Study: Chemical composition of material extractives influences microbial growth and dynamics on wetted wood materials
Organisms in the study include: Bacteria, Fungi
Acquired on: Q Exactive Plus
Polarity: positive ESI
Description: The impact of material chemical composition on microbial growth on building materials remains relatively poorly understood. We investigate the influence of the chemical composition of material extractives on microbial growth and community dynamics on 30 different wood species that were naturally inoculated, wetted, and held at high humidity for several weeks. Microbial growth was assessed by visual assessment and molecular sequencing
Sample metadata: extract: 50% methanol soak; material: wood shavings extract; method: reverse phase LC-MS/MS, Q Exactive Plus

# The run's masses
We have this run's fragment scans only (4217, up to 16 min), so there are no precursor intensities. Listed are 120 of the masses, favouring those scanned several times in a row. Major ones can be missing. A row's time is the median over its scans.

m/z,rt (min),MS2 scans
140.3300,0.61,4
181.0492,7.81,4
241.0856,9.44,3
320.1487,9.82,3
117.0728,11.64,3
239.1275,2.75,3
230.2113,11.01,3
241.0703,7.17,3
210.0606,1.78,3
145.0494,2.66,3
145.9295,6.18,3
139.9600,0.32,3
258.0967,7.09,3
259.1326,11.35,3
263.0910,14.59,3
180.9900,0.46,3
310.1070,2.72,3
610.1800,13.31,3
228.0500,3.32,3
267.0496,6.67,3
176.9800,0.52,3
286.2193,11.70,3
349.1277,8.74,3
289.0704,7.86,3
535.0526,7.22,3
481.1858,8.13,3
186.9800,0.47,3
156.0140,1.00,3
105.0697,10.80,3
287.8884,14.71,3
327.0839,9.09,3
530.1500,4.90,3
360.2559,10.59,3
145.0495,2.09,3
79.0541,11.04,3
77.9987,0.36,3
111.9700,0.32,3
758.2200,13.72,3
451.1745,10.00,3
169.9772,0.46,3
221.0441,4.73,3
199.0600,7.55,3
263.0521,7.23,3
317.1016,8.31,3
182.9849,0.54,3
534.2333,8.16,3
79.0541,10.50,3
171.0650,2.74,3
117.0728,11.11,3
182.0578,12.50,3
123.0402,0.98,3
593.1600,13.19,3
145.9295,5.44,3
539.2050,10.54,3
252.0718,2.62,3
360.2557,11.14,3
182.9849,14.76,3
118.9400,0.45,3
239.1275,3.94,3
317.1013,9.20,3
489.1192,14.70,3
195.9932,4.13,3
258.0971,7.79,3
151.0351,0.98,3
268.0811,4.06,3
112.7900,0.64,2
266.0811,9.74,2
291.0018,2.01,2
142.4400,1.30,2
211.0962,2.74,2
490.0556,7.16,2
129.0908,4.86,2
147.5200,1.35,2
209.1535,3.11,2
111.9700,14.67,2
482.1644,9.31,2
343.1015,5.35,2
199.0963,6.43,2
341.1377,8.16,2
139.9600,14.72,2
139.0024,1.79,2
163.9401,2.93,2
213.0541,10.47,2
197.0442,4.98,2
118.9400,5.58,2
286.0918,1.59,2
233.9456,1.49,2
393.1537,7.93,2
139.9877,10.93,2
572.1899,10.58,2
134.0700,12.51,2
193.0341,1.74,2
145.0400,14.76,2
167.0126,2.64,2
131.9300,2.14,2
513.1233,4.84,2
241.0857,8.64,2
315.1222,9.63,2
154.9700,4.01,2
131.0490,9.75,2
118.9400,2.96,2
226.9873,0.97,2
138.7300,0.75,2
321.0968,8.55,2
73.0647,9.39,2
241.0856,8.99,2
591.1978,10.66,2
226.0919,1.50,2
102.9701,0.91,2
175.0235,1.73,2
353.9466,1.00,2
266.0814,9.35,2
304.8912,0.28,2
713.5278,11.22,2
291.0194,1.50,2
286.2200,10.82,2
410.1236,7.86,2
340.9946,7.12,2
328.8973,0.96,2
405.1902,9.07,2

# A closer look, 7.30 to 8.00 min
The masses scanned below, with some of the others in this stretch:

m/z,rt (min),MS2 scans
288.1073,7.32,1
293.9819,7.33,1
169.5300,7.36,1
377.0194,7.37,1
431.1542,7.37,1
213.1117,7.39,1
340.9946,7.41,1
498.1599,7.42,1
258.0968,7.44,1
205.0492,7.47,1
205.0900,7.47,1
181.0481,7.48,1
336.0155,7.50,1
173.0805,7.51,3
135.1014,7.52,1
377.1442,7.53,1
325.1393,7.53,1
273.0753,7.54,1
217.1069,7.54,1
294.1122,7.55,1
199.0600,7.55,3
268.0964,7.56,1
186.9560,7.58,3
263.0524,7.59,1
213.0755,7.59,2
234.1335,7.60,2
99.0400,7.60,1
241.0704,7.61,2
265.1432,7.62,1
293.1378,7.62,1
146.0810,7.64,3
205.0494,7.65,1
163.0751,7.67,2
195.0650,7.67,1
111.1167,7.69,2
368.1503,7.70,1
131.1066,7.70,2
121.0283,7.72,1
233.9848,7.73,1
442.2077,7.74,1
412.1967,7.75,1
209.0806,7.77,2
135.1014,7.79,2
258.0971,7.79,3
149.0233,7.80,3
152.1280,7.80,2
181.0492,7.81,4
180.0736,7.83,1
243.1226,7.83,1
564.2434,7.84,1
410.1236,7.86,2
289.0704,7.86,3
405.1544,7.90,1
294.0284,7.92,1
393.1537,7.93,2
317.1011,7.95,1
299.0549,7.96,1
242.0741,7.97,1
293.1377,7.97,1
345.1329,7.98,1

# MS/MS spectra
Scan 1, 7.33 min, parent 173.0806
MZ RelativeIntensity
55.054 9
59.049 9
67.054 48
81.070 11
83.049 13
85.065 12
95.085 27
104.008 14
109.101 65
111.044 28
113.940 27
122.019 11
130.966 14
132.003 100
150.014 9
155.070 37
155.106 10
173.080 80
Tentative composition C8H13O4+. A better scan would help confirm this.

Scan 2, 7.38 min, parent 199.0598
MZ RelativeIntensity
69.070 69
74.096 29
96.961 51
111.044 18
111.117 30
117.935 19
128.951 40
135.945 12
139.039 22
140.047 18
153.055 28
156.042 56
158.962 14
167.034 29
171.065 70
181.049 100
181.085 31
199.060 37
Ion C9H11O5+, likely [M+H]+ of C9H10O5; structure open.
Peak assignments:
199.060: C9H11O5+ (precursor)
181.049: C9H9O4+
171.065: C8H11O4+
167.034: C8H7O4+
153.055: C8H9O3+
139.039: C7H7O3+
111.044: C6H7O2+
69.070: C5H9+

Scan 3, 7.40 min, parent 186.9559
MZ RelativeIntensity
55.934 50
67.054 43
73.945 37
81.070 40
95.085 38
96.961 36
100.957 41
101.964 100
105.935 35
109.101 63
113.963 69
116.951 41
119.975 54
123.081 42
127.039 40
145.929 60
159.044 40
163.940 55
Likely inorganic or metal-containing ion.

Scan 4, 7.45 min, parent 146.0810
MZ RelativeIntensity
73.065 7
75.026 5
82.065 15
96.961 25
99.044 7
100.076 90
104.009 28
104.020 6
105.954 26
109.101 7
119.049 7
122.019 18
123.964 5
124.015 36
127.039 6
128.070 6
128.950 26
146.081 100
Ion C6H12NO3+, likely [M+H]+ of C6H11NO3; structure open.

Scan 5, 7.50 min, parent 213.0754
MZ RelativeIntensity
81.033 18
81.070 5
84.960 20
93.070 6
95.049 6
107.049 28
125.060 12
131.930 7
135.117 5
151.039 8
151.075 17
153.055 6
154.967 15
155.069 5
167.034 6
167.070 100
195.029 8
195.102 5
Ion C10H13O5+, likely [M+H]+ of C10H12O5; structure open.
Chance of each structure for C10H12O5 [M+H]+:
0.15 Danielone, COc1cc(C(=O)CO)cc(OC)c1O
0.04 COc1cc(CC(=O)O)cc(OC)c1O
0.81 not listed
Peak assignments:
167.070: C9H11O3+
167.034: C8H7O4+
155.069: C8H11O3+
153.055: C8H9O3+
151.075: C9H11O2+
151.039: C8H7O3+
125.060: C7H9O2+
107.049: C7H7O+
95.049: C6H7O+
93.070: C7H9+
81.070: C6H9+
81.033: C5H5O+

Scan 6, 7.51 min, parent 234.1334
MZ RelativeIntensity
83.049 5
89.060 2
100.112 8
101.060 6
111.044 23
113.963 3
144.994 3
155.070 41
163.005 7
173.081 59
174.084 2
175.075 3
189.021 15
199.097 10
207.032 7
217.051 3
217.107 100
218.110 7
Likely Lactone G (AA-DEG), O=C1CCCCC(=O)OCCOCCO1 (C10H16O5, [M+NH4]+).
Chance of each structure for C10H16O5 [M+NH4]+:
0.83 Lactone G (AA-DEG), O=C1CCCCC(=O)OCCOCCO1
0.17 not listed
Peak assignments:
217.107: C10H17O5+
199.097: C10H15O4+
173.081: C8H13O4+
155.070: C8H11O3+
111.044: C6H7O2+
101.060: C5H9O2+
83.049: C5H7O+

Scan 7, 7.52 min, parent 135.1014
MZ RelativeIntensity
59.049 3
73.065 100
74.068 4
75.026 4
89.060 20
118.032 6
Likely 2-(2-Ethoxyethoxy)ethanol, CCOCCOCCO (C6H14O3, [M+H]+). Likely class: Organooxygen compounds.
Chance of each structure for C6H14O3 [M+H]+:
0.80 2-(2-Ethoxyethoxy)ethanol, CCOCCOCCO
0.20 not listed
Peak assignments:
89.060: C4H9O2+
73.065: C4H9O+ (*CCOCC)

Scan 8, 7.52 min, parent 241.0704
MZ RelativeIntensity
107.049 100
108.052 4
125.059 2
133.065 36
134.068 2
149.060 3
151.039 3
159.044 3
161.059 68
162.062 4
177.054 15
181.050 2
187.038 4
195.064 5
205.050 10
Tentatively Eucomic acid, O=C(O)CC(O)(Cc1ccc(O)cc1)C(=O)O (C11H12O6, [M+H]+). Likely class: Phenylpropanoic acids.
Chance of each structure for C11H12O6 [M+H]+:
0.62 Eucomic acid, O=C(O)CC(O)(Cc1ccc(O)cc1)C(=O)O
0.04 2-hydroxy-2-[2-(4-hydroxyphenyl)ethyl]propanedioic acid, O=C(O)C(O)(CCc1ccc(O)cc1)C(=O)O
0.03 O=C(O)C(Cc1ccc(O)c(CO)c1)C(=O)O
0.31 not listed
Peak assignments:
205.050: C11H9O4+
195.064: C10H11O4+
187.038: C11H7O3+
177.054: C10H9O3+
161.059: C10H9O2+
133.065: C9H9O+
107.049: C7H7O+

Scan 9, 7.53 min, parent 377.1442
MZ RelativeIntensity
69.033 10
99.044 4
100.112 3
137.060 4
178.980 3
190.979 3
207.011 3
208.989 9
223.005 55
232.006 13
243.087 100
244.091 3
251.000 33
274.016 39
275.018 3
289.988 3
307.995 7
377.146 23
Likely Riboflavin, Cc1cc2nc3c(=O)[nH]c(=O)nc-3n(CC(O)C(O)C(O)CO)c2cc1C (C17H20N4O6, [M+H]+). Some main peaks are unassigned, so the spectrum may be mixed.

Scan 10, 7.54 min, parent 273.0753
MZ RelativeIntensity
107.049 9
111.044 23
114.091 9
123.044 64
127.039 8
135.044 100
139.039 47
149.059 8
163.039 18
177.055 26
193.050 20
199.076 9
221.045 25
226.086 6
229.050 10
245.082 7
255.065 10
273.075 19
Ion C15H13O5+, likely [M+H]+ of C15H12O5; structure open.
Peak assignments:
273.075: C15H13O5+ (precursor)
255.065: C15H11O4+
245.082: C14H13O4+
229.050: C13H9O4+
221.045: C11H9O5+
199.076: C13H11O2+
193.050: C10H9O4+
177.055: C10H9O3+
163.039: C9H7O3+
149.059: C9H9O2+
139.039: C7H7O3+
135.044: C8H7O2+
127.039: C6H7O3+
123.044: C7H7O2+
111.044: C6H7O2+
107.049: C7H7O+

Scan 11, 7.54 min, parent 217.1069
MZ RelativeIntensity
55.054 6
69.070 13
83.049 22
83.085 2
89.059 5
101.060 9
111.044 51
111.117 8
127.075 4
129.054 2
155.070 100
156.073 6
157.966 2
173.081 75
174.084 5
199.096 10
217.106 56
Tentatively Lactone G (AA-DEG), O=C1CCCCC(=O)OCCOCCO1 (C10H16O5, [M+H]+).
Chance of each structure:
0.66 Lactone G (AA-DEG), O=C1CCCCC(=O)OCCOCCO1 as [M+H]+
0.07 bis(2-hydroxyethyl) hexanedioate, O=C(CCCCC(=O)OCCO)OCCO as [M+H-H2O]+
0.06 6-[2-(2-hydroxyethoxy)ethoxy]-6-oxohexanoic acid, O=C(O)CCCCC(=O)OCCOCCO as [M+H-H2O]+
0.21 not listed
Peak assignments:
217.106: C10H17O5+ (precursor)
199.096: C10H15O4+
173.081: C8H13O4+
155.070: C8H11O3+
111.117: C8H15+
111.044: C6H7O2+
101.060: C5H9O2+
89.059: C4H9O2+
83.049: C5H7O+
69.070: C5H9+
55.054: C4H7+

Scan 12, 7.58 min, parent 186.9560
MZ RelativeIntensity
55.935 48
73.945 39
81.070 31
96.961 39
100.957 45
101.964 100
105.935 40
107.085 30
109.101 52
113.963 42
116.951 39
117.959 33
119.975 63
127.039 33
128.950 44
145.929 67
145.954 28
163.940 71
Likely inorganic or metal-containing ion.

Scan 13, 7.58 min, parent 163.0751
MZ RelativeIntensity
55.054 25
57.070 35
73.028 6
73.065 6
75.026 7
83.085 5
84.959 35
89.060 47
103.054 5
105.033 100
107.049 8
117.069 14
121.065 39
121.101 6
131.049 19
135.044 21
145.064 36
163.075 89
Ion C10H11O2+, likely [M+H]+ of C10H10O2; structure open.
Chance of each structure for C10H10O2 [M+H]+:
0.34 Benzoylacetone, CC(=O)CC(=O)c1ccccc1
0.66 not listed
Peak assignments:
163.075: C10H11O2+ (precursor)
145.064: C10H9O+
135.044: C8H7O2+
131.049: C9H7O+
121.065: C8H9O+
117.069: C9H9+
107.049: C7H7O+
105.033: C7H5O+
103.054: C8H7+
73.028: C3H5O2+
55.054: C4H7+

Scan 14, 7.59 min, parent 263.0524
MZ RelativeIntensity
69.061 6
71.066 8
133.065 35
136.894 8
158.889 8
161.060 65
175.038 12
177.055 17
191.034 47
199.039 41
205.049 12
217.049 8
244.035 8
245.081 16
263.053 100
Elutes with scan 8, and the two masses fit one molecule, C11H12O6, as [M+H]+ there and [M+Na]+ here. That would make the ion C11H12NaO6+.
Peak assignments:
263.053: C11H12NaO6+ (precursor)
217.049: C10H10NaO4+
191.034: C10H7O4+
177.055: C10H9O3+
161.060: C10H9O2+
133.065: C9H9O+

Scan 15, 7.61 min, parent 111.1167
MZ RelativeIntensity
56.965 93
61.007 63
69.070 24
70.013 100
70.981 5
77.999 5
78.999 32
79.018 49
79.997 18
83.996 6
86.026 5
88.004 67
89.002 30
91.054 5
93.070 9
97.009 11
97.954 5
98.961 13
Tentative composition C8H15+. Possibly formed in the source. Some main peaks are unassigned, so the spectrum may be mixed.

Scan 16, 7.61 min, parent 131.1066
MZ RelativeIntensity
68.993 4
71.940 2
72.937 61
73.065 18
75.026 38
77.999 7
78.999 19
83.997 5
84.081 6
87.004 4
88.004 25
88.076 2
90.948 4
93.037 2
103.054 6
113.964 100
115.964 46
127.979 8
Ion C7H15O2+, likely [M+H]+ of C7H14O2; structure open. Some main peaks are unassigned, so the spectrum may be mixed.

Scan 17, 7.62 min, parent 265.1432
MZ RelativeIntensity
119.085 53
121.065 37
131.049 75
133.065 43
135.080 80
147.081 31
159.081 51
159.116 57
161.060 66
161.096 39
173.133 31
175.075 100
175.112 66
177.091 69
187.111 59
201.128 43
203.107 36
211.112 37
Tentatively Burrodin, C=C1C(=O)OC2CC(C)C3C(O)CC(=O)C3(C)CC12 or a related isomer (C15H20O4, [M+H]+). Likely class: Prenol lipids.
Chance of each structure for C15H20O4 [M+H]+:
0.50 Burrodin, C=C1C(=O)OC2CC(C)C3C(O)CC(=O)C3(C)CC12
0.50 not listed
Peak assignments:
211.112: C15H15O+
203.107: C13H15O2+
201.128: C14H17O+
187.111: C13H15O+
177.091: C11H13O2+
175.112: C12H15O+
175.075: C11H11O2+
173.133: C13H17+
161.096: C11H13O+
161.060: C10H9O2+
159.116: C12H15+
159.081: C11H11O+
147.081: C10H11O+
135.080: C9H11O+
133.065: C9H9O+
131.049: C9H7O+
121.065: C8H9O+
119.085: C9H11+

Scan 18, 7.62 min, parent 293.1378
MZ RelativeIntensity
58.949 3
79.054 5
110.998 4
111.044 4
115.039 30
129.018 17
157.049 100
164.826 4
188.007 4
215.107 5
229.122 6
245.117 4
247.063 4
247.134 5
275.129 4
Tentative composition C16H21O5+.
Peak assignments:
275.129: C16H19O4+
247.134: C15H19O3+
245.117: C15H17O3+
229.122: C15H17O2+
215.107: C14H15O2+
157.049: C7H9O4+
129.018: C5H5O4+
115.039: C5H7O3+
111.044: C6H7O2+
79.054: C6H7+

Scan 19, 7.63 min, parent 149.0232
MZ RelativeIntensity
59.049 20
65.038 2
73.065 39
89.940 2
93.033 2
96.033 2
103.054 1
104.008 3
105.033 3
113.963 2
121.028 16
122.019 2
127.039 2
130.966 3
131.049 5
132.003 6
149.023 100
Tentative composition C8H5O3+. A better scan would help confirm this.

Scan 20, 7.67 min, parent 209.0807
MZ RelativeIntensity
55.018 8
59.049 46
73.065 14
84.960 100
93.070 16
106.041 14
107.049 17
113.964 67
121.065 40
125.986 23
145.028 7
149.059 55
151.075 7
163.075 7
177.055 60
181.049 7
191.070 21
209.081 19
The ion is C11H13O4+. Possibly formed in the source.
Peak assignments:
209.081: C11H13O4+ (precursor)
191.070: C11H11O3+
181.049: C9H9O4+
177.055: C10H9O3+
163.075: C10H11O2+
151.075: C9H11O2+
149.059: C9H9O2+
145.028: C9H5O2+
121.065: C8H9O+
107.049: C7H7O+
93.070: C7H9+
73.065: C4H9O+
59.049: C3H7O+
55.018: C3H3O+

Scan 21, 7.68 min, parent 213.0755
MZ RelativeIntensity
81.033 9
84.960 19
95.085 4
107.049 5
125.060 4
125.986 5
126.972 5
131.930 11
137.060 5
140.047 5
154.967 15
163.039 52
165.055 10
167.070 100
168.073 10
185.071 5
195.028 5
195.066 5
Ion C10H13O5+, likely [M+H]+ of C10H12O5; structure open.
Chance of each structure for C10H12O5 [M+H]+:
0.15 Danielone, COc1cc(C(=O)CO)cc(OC)c1O
0.04 COc1cc(CC(=O)O)cc(OC)c1O
0.81 not listed
Peak assignments:
195.066: C10H11O4+
167.070: C9H11O3+
165.055: C9H9O3+
163.039: C9H7O3+
137.060: C8H9O2+
107.049: C7H7O+
81.033: C5H5O+

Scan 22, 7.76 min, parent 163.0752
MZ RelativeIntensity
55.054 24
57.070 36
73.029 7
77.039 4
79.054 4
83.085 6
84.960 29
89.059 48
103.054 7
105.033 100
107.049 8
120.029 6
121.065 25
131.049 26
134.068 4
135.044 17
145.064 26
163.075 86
The ion is C10H11O2+.
Chance of each structure for C10H10O2 [M+H]+:
0.35 Benzoylacetone, CC(=O)CC(=O)c1ccccc1
0.65 not listed
Peak assignments:
163.075: C10H11O2+ (precursor)
145.064: C10H9O+
135.044: C8H7O2+
131.049: C9H7O+
121.065: C8H9O+
107.049: C7H7O+
105.033: C7H5O+
103.054: C8H7+
79.054: C6H7+
77.039: C6H5+
73.029: C3H5O2+
55.054: C4H7+

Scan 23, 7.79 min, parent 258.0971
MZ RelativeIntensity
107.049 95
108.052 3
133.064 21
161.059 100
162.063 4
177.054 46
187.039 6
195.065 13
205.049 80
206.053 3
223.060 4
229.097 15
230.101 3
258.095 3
Ion C11H16NO6+, likely [M+NH4]+ of C11H12O6; structure open.
Chance of each structure for C11H12O6 [M+NH4]+:
0.33 Eucomic acid, O=C(O)CC(O)(Cc1ccc(O)cc1)C(=O)O
0.67 not listed
Peak assignments:
258.095: C11H16NO6+ (precursor)
205.049: C11H9O4+
195.065: C10H11O4+
187.039: C11H7O3+
177.054: C10H9O3+
161.059: C10H9O2+
133.064: C9H9O+
107.049: C7H7O+

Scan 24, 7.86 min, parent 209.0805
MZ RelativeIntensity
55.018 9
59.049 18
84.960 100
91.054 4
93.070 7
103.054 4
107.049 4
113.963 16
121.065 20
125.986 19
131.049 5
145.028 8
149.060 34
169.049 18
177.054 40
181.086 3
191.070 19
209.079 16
The ion is C11H13O4+.
Chance of each structure for C11H12O4 [M+H]+:
0.19 Sinapaldehyde, COc1cc(C=CC=O)cc(OC)c1O
0.06 Methyl ferulate, COC(=O)C=Cc1ccc(O)c(OC)c1
0.75 not listed
Peak assignments:
209.079: C11H13O4+ (precursor)
191.070: C11H11O3+
177.054: C10H9O3+
169.049: C8H9O4+
149.060: C9H9O2+
145.028: C9H5O2+
131.049: C9H7O+
121.065: C8H9O+
93.070: C7H9+
59.049: C3H7O+
55.018: C3H3O+

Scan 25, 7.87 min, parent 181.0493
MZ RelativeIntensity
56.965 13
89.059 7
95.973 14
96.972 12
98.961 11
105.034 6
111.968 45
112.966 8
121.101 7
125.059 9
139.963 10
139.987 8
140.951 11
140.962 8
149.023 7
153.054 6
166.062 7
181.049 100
Tentative composition C9H9O4+.

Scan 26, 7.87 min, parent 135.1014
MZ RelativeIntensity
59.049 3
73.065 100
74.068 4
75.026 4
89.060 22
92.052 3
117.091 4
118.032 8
Likely 2-(2-Ethoxyethoxy)ethanol, CCOCCOCCO (C6H14O3, [M+H]+). Likely class: Organooxygen compounds.
Chance of each structure for C6H14O3 [M+H]+:
0.80 2-(2-Ethoxyethoxy)ethanol, CCOCCOCCO
0.20 not listed
Peak assignments:
89.060: C4H9O2+
73.065: C4H9O+ (*CCOCC)

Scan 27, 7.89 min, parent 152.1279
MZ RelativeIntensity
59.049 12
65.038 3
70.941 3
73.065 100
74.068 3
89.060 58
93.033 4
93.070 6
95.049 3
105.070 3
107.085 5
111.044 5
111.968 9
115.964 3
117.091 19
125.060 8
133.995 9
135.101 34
Tentatively 2-(2-Ethoxyethoxy)ethanol, CCOCCOCCO (C6H14O3, [M+NH4]+). Likely class: Organooxygen compounds.
Chance of each structure for C6H14O3 [M+NH4]+:
0.50 2-(2-Ethoxyethoxy)ethanol, CCOCCOCCO
0.50 not listed
Peak assignments:
135.101: C6H15O3+
117.091: C6H13O2+
89.060: C4H9O2+
73.065: C4H9O+
59.049: C3H7O+

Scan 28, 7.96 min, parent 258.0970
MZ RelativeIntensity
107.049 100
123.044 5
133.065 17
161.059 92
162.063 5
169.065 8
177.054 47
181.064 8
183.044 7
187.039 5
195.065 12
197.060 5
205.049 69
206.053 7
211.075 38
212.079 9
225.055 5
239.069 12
Ion C11H16NO6+, likely [M+NH4]+ of C11H12O6; structure open.
Chance of each structure for C11H12O6 [M+NH4]+:
0.32 Eucomic acid, O=C(O)CC(O)(Cc1ccc(O)cc1)C(=O)O
0.68 not listed
Peak assignments:
205.049: C11H9O4+
195.065: C10H11O4+
187.039: C11H7O3+
177.054: C10H9O3+
161.059: C10H9O2+
133.065: C9H9O+
123.044: C7H7O2+
107.049: C7H7O+

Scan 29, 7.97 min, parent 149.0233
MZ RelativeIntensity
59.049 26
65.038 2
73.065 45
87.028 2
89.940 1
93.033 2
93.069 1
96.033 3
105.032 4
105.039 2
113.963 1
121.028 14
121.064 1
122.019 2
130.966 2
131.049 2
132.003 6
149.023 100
Tentative composition C8H5O3+. A better scan would help confirm this.

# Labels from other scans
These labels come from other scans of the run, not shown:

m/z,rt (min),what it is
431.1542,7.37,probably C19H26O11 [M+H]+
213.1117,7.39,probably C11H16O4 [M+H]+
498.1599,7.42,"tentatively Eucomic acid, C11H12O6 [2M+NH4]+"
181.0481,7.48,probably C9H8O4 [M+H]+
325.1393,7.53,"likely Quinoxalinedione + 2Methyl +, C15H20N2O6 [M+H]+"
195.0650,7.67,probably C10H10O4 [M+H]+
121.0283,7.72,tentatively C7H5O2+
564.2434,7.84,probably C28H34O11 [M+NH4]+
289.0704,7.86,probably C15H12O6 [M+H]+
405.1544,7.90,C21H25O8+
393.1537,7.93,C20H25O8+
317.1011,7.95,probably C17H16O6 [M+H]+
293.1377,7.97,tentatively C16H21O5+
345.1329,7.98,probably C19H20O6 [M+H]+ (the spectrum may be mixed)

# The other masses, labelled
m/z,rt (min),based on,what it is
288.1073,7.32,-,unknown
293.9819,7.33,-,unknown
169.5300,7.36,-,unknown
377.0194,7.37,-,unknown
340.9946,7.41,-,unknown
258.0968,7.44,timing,probably [M+NH4]+ of the molecule that gives 498.1599 (tentatively Eucomic acid)
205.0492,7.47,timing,probably [M+H-2H2O]+ of the molecule that gives 498.1599 (tentatively Eucomic acid)
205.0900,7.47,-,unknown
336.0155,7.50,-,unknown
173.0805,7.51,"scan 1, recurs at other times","tentatively C8H13O4+ (perhaps background, or a peak's tail)"
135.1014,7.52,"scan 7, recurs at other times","likely 2-(2-Ethoxyethoxy)ethanol, C6H14O3 [M+H]+, usually a lab contaminant (perhaps background, or a peak's tail)"
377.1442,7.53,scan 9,"likely Riboflavin, C17H20N4O6 [M+H]+ (the spectrum may be mixed)"
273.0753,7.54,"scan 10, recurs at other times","probably C15H12O5 [M+H]+ (perhaps background, or a peak's tail)"
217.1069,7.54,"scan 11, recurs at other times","tentatively Lactone G (AA-DEG), C10H16O5 [M+H]+, usually a lab contaminant (perhaps background, or a peak's tail)"
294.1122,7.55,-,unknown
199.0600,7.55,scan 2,probably C9H10O5 [M+H]+
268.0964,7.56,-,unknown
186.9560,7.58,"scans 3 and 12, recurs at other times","probably an inorganic or metal-containing ion (perhaps background, or a peak's tail)"
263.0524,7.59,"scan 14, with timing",probably [M+Na]+ of the molecule that gives 241.0704 (tentatively Eucomic acid)
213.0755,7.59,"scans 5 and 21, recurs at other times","probably C10H12O5 [M+H]+ (perhaps background, or a peak's tail)"
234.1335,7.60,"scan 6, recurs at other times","likely Lactone G (AA-DEG), C10H16O5 [M+NH4]+, usually a lab contaminant (perhaps background, or a peak's tail)"
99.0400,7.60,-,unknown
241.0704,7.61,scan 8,"tentatively Eucomic acid, C11H12O6 [M+H]+"
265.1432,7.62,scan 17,"tentatively Burrodin or an isomer, C15H20O4 [M+H]+"
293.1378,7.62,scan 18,tentatively C16H21O5+
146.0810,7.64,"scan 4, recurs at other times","probably C6H11NO3 [M+H]+ (perhaps background, or a peak's tail)"
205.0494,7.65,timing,probably [M+H-2H2O]+ of the molecule that gives 241.0704 (tentatively Eucomic acid)
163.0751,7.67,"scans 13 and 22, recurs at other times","probably C10H10O2 [M+H]+ (perhaps background, or a peak's tail)"
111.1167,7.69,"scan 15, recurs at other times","tentatively C8H15+ (the spectrum may be mixed) (perhaps background, or a peak's tail)"
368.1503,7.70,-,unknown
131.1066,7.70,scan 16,probably C7H14O2 [M+H]+ (the spectrum may be mixed)
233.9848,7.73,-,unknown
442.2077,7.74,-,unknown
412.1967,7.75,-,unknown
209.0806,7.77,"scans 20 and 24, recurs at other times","C11H13O4+ (perhaps background, or a peak's tail)"
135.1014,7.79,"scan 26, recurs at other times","likely 2-(2-Ethoxyethoxy)ethanol, C6H14O3 [M+H]+, usually a lab contaminant (perhaps background, or a peak's tail)"
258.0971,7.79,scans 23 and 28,probably C11H12O6 [M+NH4]+
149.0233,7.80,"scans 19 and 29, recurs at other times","tentatively C8H5O3+ (perhaps background, or a peak's tail)"
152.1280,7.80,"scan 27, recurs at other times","tentatively 2-(2-Ethoxyethoxy)ethanol, C6H14O3 [M+NH4]+, usually a lab contaminant (perhaps background, or a peak's tail)"
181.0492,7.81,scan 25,tentatively C9H9O4+
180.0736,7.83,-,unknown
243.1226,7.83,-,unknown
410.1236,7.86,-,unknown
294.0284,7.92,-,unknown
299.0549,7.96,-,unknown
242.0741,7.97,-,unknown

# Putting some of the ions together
- At 7.42 min, 3 masses probably come from one molecule, tentatively Eucomic acid (C11H12O6): 498.1599 [2M+NH4]+, 258.0968 [M+NH4]+ and 205.0492 [M+H-2H2O]+.
- At 7.61 min, 3 masses probably come from one molecule, tentatively Eucomic acid (C11H12O6): 241.0704 [M+H]+, 263.0524 [M+Na]+ and 205.0494 [M+H-2H2O]+.